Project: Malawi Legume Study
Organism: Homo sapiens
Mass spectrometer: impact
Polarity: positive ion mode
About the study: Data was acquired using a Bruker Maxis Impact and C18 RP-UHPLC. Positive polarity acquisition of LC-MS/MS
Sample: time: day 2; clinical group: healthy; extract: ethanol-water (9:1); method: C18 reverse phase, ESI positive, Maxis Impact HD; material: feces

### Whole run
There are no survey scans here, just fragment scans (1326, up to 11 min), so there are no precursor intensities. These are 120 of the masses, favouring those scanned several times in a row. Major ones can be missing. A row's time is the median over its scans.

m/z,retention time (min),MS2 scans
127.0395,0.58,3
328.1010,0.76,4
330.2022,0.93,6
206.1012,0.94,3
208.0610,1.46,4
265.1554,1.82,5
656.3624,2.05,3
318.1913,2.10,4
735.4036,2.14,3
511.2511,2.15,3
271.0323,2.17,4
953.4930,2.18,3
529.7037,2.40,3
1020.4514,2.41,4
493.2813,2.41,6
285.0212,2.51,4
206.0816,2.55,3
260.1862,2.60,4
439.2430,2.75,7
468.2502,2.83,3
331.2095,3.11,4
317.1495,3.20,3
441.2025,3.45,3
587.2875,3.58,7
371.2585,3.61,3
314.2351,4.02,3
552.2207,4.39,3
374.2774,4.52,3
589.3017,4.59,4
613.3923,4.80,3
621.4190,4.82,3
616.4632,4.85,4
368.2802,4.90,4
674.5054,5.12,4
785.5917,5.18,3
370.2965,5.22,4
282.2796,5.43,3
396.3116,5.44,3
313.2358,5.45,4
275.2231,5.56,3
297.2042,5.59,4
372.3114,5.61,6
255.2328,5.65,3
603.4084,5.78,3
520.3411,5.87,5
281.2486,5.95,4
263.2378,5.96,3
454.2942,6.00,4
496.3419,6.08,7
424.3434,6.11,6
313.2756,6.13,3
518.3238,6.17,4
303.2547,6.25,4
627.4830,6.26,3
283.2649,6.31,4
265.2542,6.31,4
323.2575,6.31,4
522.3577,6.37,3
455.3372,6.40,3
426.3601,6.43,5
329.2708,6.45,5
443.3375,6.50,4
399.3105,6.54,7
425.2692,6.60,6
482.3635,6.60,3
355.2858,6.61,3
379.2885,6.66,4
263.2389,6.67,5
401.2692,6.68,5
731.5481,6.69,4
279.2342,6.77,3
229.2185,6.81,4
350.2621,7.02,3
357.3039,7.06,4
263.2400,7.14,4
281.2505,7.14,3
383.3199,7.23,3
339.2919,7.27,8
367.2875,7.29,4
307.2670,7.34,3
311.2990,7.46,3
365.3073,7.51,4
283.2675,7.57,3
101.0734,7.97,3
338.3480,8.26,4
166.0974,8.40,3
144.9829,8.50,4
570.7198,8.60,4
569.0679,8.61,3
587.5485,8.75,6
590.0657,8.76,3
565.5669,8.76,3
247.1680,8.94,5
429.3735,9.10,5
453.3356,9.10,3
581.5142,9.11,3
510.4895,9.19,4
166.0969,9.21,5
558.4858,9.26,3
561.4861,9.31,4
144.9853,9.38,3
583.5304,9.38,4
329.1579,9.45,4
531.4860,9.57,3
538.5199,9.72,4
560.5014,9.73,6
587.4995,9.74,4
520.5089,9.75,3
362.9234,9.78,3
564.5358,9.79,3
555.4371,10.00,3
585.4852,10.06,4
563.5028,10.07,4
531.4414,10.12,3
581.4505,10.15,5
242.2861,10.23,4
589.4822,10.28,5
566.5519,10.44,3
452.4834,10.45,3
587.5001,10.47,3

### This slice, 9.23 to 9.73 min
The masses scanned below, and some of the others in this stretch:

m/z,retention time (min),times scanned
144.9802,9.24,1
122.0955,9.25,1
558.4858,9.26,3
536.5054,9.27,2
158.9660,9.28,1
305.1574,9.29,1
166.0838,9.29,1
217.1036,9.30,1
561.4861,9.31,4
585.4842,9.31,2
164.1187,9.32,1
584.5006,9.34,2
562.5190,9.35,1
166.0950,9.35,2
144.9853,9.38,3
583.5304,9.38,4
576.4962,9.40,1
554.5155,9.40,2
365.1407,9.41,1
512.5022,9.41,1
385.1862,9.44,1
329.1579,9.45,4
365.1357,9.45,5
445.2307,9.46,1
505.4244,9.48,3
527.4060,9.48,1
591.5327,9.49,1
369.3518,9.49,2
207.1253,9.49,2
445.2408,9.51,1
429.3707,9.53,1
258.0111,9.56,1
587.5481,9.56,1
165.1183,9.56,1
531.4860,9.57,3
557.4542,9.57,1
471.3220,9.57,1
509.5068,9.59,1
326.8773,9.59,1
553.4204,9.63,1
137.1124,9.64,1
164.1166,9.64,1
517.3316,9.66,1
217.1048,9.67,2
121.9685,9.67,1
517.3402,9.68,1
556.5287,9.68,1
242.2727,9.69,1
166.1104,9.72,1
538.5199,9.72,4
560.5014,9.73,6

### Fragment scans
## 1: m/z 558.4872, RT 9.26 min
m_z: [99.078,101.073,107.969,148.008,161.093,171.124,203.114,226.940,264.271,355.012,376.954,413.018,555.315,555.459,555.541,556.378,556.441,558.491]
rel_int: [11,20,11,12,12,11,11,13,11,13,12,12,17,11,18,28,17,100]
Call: Composition C34H65NNaO3+; not identified further. Another ion of the same compound would help confirm this.

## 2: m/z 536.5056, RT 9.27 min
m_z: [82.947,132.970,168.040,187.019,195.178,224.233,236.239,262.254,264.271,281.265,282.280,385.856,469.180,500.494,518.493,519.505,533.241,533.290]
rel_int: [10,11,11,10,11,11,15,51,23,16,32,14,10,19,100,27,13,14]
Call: Likely formula C34H65NO3 ([M+H]+, ion C34H66NO3+).
Fragment ions:
236.239 C16H30N+
262.254 C18H32N+
264.271 C18H34N+
282.280 C18H36NO+
518.493 C34H64NO2+

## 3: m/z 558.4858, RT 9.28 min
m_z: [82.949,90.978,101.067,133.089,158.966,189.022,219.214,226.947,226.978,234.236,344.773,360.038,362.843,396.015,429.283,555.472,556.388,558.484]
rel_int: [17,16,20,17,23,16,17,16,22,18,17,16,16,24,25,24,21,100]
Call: Appears at about the same time as scan 2, and the two masses fit one molecule, C34H65NO3, as [M+H]+ there and [M+Na]+ here. That would make the ion C34H65NNaO3+.

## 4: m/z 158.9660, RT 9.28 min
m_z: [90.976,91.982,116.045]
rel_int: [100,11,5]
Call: Reads as salt cluster ion. This scan alone may not settle the call.

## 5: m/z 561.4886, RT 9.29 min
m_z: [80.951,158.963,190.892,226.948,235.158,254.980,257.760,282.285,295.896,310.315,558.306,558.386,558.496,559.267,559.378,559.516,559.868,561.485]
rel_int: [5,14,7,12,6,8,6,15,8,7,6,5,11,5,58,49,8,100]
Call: Best ion formula, uncertain: C34H66NaO4+. Another ion of the same compound would help confirm this.

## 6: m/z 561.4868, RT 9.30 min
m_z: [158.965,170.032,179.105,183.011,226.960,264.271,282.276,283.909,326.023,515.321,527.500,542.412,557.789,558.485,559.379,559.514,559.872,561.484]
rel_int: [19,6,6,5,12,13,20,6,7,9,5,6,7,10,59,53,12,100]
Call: Composition C34H66NaO4+; not identified further. Another ion of the same compound would help confirm this.

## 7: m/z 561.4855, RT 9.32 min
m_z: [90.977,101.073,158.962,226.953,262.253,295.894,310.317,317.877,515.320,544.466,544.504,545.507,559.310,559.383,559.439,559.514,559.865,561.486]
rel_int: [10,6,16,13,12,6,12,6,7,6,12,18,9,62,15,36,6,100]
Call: Best ion formula, uncertain: C34H66NaO4+. Another ion of the same compound would help confirm this.

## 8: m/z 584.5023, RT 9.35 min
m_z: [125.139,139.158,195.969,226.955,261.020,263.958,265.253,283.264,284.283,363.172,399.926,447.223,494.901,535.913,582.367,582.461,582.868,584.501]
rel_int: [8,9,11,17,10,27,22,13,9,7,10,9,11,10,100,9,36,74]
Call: Composition C36H67NNaO3+; not identified further. Another ion of the same compound would help confirm this. Some main peaks are unassigned, so the spectrum may be mixed.

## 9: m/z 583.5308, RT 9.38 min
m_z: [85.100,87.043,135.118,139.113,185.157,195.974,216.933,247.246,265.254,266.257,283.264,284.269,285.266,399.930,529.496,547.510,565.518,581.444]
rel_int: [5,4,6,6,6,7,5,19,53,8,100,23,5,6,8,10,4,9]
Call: Likely formula C36H70O5 ([M+H]+, ion C36H71O5+). Class: Fatty Acyls.
Fragment ions:
85.100 C6H13+
87.043 C4H7O2+
135.118 C10H15+
139.113 C9H15O+
265.254 C18H33O+
283.264 C18H35O2+
529.496 C36H65O2+
547.510 C36H67O3+
565.518 C36H69O4+
Ranked candidates for C36H70O5 [M+H]+:
16% 12-(12-hydroxyoctadecanoyloxy)octadecanoic acid, CCCCCCC(O)CCCCCCCCCCC(=O)OC(CCCCCC)CCCCCCCCCCC(=O)O
10% 12-(7-hydroxyoctadecanoyloxy)octadecanoic acid, CCCCCCCCCCCC(O)CCCCCC(=O)OC(CCCCCC)CCCCCCCCCCC(=O)O
74% not listed

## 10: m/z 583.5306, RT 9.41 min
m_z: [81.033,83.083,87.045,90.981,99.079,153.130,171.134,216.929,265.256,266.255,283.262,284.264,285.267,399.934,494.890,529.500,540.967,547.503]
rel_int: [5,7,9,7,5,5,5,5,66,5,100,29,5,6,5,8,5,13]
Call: Composition C36H71O5+; not identified further. This scan alone may not settle the call.
Fragment ions:
81.033 C5H5O+
87.045 C4H7O2+
99.079 C6H11O+
265.256 C18H33O+
283.262 C18H35O2+
529.500 C36H65O2+

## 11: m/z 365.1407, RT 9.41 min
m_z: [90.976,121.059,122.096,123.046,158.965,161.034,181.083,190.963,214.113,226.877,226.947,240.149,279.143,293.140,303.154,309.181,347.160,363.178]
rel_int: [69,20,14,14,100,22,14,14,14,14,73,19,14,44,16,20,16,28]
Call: Best ion formula, uncertain: C20H22NaO5+. This scan alone may not settle the call.

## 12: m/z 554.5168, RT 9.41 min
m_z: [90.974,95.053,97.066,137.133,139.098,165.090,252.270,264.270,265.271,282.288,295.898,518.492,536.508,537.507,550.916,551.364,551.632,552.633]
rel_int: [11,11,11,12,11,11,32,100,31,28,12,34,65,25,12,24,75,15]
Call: Likely the lipid Cer 34:1;O3 (C34H67NO4, [M+H]+).
Fragment ions:
97.066 C6H9O+
137.133 C10H17+
165.090 C10H13O2+
252.270 C17H34N+
264.270 C18H34N+
518.492 C34H64NO2+
536.508 C34H66NO3+

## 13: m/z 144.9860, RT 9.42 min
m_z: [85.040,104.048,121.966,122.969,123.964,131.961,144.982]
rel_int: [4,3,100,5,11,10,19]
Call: Reads as inorganic or metal-containing ion.

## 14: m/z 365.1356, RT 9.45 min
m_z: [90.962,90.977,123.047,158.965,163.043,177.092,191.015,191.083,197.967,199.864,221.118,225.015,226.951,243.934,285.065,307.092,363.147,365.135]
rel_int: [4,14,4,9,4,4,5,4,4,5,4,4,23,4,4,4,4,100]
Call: Best ion formula, uncertain: C20H22NaO5+. This scan alone may not settle the call.

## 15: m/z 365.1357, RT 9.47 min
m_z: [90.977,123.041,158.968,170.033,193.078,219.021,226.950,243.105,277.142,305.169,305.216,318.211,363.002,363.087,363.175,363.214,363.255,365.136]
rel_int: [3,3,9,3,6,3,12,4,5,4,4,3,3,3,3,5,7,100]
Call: Best ion formula, uncertain: C20H22NaO5+. This scan alone may not settle the call.

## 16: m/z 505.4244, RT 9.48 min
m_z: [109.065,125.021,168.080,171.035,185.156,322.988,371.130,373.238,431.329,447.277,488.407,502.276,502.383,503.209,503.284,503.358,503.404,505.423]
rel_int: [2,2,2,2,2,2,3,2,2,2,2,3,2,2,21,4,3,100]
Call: Best ion formula, uncertain: C30H58NaO4+. Another ion of the same compound would help confirm this.

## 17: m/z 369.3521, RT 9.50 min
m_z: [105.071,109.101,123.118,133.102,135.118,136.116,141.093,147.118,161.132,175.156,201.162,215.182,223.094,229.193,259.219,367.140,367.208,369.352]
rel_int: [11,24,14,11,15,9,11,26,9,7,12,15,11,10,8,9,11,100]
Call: Composition C27H45+; not identified further. This scan alone may not settle the call.

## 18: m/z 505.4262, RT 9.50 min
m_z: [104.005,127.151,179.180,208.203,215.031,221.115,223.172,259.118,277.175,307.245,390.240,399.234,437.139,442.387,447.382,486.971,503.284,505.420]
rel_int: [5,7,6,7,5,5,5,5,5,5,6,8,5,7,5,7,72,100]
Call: Composition C30H58NaO4+; not identified further. Another ion of the same compound would help confirm this.

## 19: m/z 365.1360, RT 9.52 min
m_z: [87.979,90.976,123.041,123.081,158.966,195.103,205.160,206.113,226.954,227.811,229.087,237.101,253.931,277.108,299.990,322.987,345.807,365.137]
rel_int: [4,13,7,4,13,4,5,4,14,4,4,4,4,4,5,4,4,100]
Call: Best ion formula, uncertain: C20H22NaO5+. This scan alone may not settle the call.

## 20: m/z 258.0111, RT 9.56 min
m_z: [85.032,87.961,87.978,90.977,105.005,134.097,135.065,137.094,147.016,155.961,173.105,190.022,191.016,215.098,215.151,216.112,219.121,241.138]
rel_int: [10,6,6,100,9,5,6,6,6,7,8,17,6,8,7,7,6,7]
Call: Reads as inorganic or metal-containing ion. This scan alone may not settle the call.

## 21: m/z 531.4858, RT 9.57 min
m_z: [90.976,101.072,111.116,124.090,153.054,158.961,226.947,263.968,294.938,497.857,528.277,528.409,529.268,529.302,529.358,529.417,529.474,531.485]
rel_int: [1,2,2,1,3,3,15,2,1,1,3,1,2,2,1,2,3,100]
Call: Composition C32H64N2NaO2+; not identified further. Another ion of the same compound would help confirm this.

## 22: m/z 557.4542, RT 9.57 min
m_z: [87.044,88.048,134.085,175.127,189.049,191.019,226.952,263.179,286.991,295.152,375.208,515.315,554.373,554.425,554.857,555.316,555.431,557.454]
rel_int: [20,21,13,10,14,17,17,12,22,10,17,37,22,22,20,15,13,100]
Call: Best ion formula, uncertain: C34H62NaO4+. Another ion of the same compound would help confirm this. Some main peaks are unassigned, so the spectrum may be mixed.

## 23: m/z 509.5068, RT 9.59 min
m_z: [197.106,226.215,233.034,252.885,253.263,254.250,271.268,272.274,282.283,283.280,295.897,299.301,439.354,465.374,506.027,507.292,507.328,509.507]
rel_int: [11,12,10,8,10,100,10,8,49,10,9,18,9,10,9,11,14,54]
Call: Composition C32H65N2O2+; not identified further. This scan alone may not settle the call.

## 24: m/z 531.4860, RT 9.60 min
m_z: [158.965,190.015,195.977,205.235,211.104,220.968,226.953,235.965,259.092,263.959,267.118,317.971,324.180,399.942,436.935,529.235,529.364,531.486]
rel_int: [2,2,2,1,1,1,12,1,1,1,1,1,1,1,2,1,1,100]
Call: Composition C32H64N2NaO2+; not identified further. Another ion of the same compound would help confirm this.

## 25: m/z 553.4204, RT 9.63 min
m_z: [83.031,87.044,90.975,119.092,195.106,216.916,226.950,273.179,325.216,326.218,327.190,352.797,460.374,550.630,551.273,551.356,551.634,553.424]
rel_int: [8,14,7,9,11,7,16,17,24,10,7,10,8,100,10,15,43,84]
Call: Best ion formula, uncertain: C34H58NaO4+. This scan alone may not settle the call. Some main peaks are unassigned, so the spectrum may be mixed.

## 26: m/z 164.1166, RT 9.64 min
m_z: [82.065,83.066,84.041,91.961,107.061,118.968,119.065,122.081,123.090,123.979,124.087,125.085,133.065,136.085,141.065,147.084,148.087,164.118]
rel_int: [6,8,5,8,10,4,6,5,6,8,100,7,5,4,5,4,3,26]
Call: Likely formula C9H13N3 ([M+H]+, ion C9H14N3+). This scan alone may not settle the call.
Fragment ions:
82.065 C5H8N+
107.061 C6H7N2+
124.087 C6H10N3+
164.118 C9H14N3+ (precursor)

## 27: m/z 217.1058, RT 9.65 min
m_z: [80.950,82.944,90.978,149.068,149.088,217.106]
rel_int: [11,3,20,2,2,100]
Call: Reads as inorganic or metal-containing ion. This scan alone may not settle the call.

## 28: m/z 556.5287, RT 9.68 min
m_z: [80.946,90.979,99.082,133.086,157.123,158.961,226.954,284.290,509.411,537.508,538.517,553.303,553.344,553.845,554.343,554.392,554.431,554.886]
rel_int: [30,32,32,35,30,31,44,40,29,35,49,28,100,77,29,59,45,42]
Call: Best ion formula, uncertain: C34H70NO4+. This scan alone may not settle the call. Some main peaks are unassigned, so the spectrum may be mixed.

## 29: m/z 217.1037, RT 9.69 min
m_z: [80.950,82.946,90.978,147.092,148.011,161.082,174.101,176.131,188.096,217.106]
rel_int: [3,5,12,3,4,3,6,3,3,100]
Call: Reads as inorganic or metal-containing ion. This scan alone may not settle the call.

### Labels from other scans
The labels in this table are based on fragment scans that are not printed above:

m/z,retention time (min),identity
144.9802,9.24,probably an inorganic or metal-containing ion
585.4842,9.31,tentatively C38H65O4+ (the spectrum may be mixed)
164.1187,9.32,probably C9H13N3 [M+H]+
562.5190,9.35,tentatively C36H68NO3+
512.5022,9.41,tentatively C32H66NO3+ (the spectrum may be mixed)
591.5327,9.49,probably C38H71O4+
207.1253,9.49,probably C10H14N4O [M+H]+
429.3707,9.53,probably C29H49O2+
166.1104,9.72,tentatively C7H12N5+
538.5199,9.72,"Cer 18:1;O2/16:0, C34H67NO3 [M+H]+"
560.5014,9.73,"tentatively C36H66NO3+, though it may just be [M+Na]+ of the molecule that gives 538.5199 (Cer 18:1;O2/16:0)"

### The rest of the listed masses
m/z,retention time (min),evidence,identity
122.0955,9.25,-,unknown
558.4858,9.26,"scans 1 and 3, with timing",probably [M+Na]+ of the molecule that gives 536.5054 (C34H65NO3)
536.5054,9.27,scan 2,probably C34H65NO3 [M+H]+
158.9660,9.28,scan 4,probably a salt cluster ion
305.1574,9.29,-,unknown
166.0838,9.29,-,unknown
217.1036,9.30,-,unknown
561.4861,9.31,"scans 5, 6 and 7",tentatively C34H66NaO4+
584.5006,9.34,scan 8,probably C36H67NNaO3+ (the spectrum may be mixed)
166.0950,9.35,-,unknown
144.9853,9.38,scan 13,probably an inorganic or metal-containing ion
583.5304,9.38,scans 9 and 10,probably C36H70O5 [M+H]+
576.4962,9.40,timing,probably [M+Na]+ of the molecule that gives 554.5155 (likely Cer 34:1;O3)
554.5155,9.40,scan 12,"likely Cer 34:1;O3, C34H67NO4 [M+H]+"
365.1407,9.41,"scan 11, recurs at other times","tentatively C20H22NaO5+ (perhaps background, or a peak's tail)"
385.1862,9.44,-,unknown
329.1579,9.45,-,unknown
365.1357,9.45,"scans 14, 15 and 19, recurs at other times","tentatively C20H22NaO5+ (perhaps background, or a peak's tail)"
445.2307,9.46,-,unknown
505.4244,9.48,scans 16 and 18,tentatively C30H58NaO4+
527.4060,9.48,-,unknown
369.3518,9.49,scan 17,probably C27H45+
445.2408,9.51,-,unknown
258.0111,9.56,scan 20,probably an inorganic or metal-containing ion
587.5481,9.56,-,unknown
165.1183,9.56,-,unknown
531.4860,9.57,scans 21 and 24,probably C32H64N2NaO2+
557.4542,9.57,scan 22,tentatively C34H62NaO4+ (the spectrum may be mixed)
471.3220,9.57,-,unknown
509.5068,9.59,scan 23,probably C32H65N2O2+
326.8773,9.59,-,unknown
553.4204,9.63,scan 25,tentatively C34H58NaO4+ (the spectrum may be mixed)
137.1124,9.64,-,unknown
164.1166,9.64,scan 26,probably C9H13N3 [M+H]+
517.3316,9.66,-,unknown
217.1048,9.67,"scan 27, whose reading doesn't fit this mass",unknown
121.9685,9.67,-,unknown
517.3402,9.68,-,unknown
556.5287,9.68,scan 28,tentatively C34H70NO4+ (the spectrum may be mixed)
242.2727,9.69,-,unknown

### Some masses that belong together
- At 9.27 min, 2 masses probably come from one molecule, C34H65NO3: 536.5054 [M+H]+ and 558.4858 [M+Na]+.
- At 9.40 min, 2 masses probably come from one molecule, likely Cer 34:1;O3 (C34H67NO4): 554.5155 [M+H]+ and 576.4962 [M+Na]+.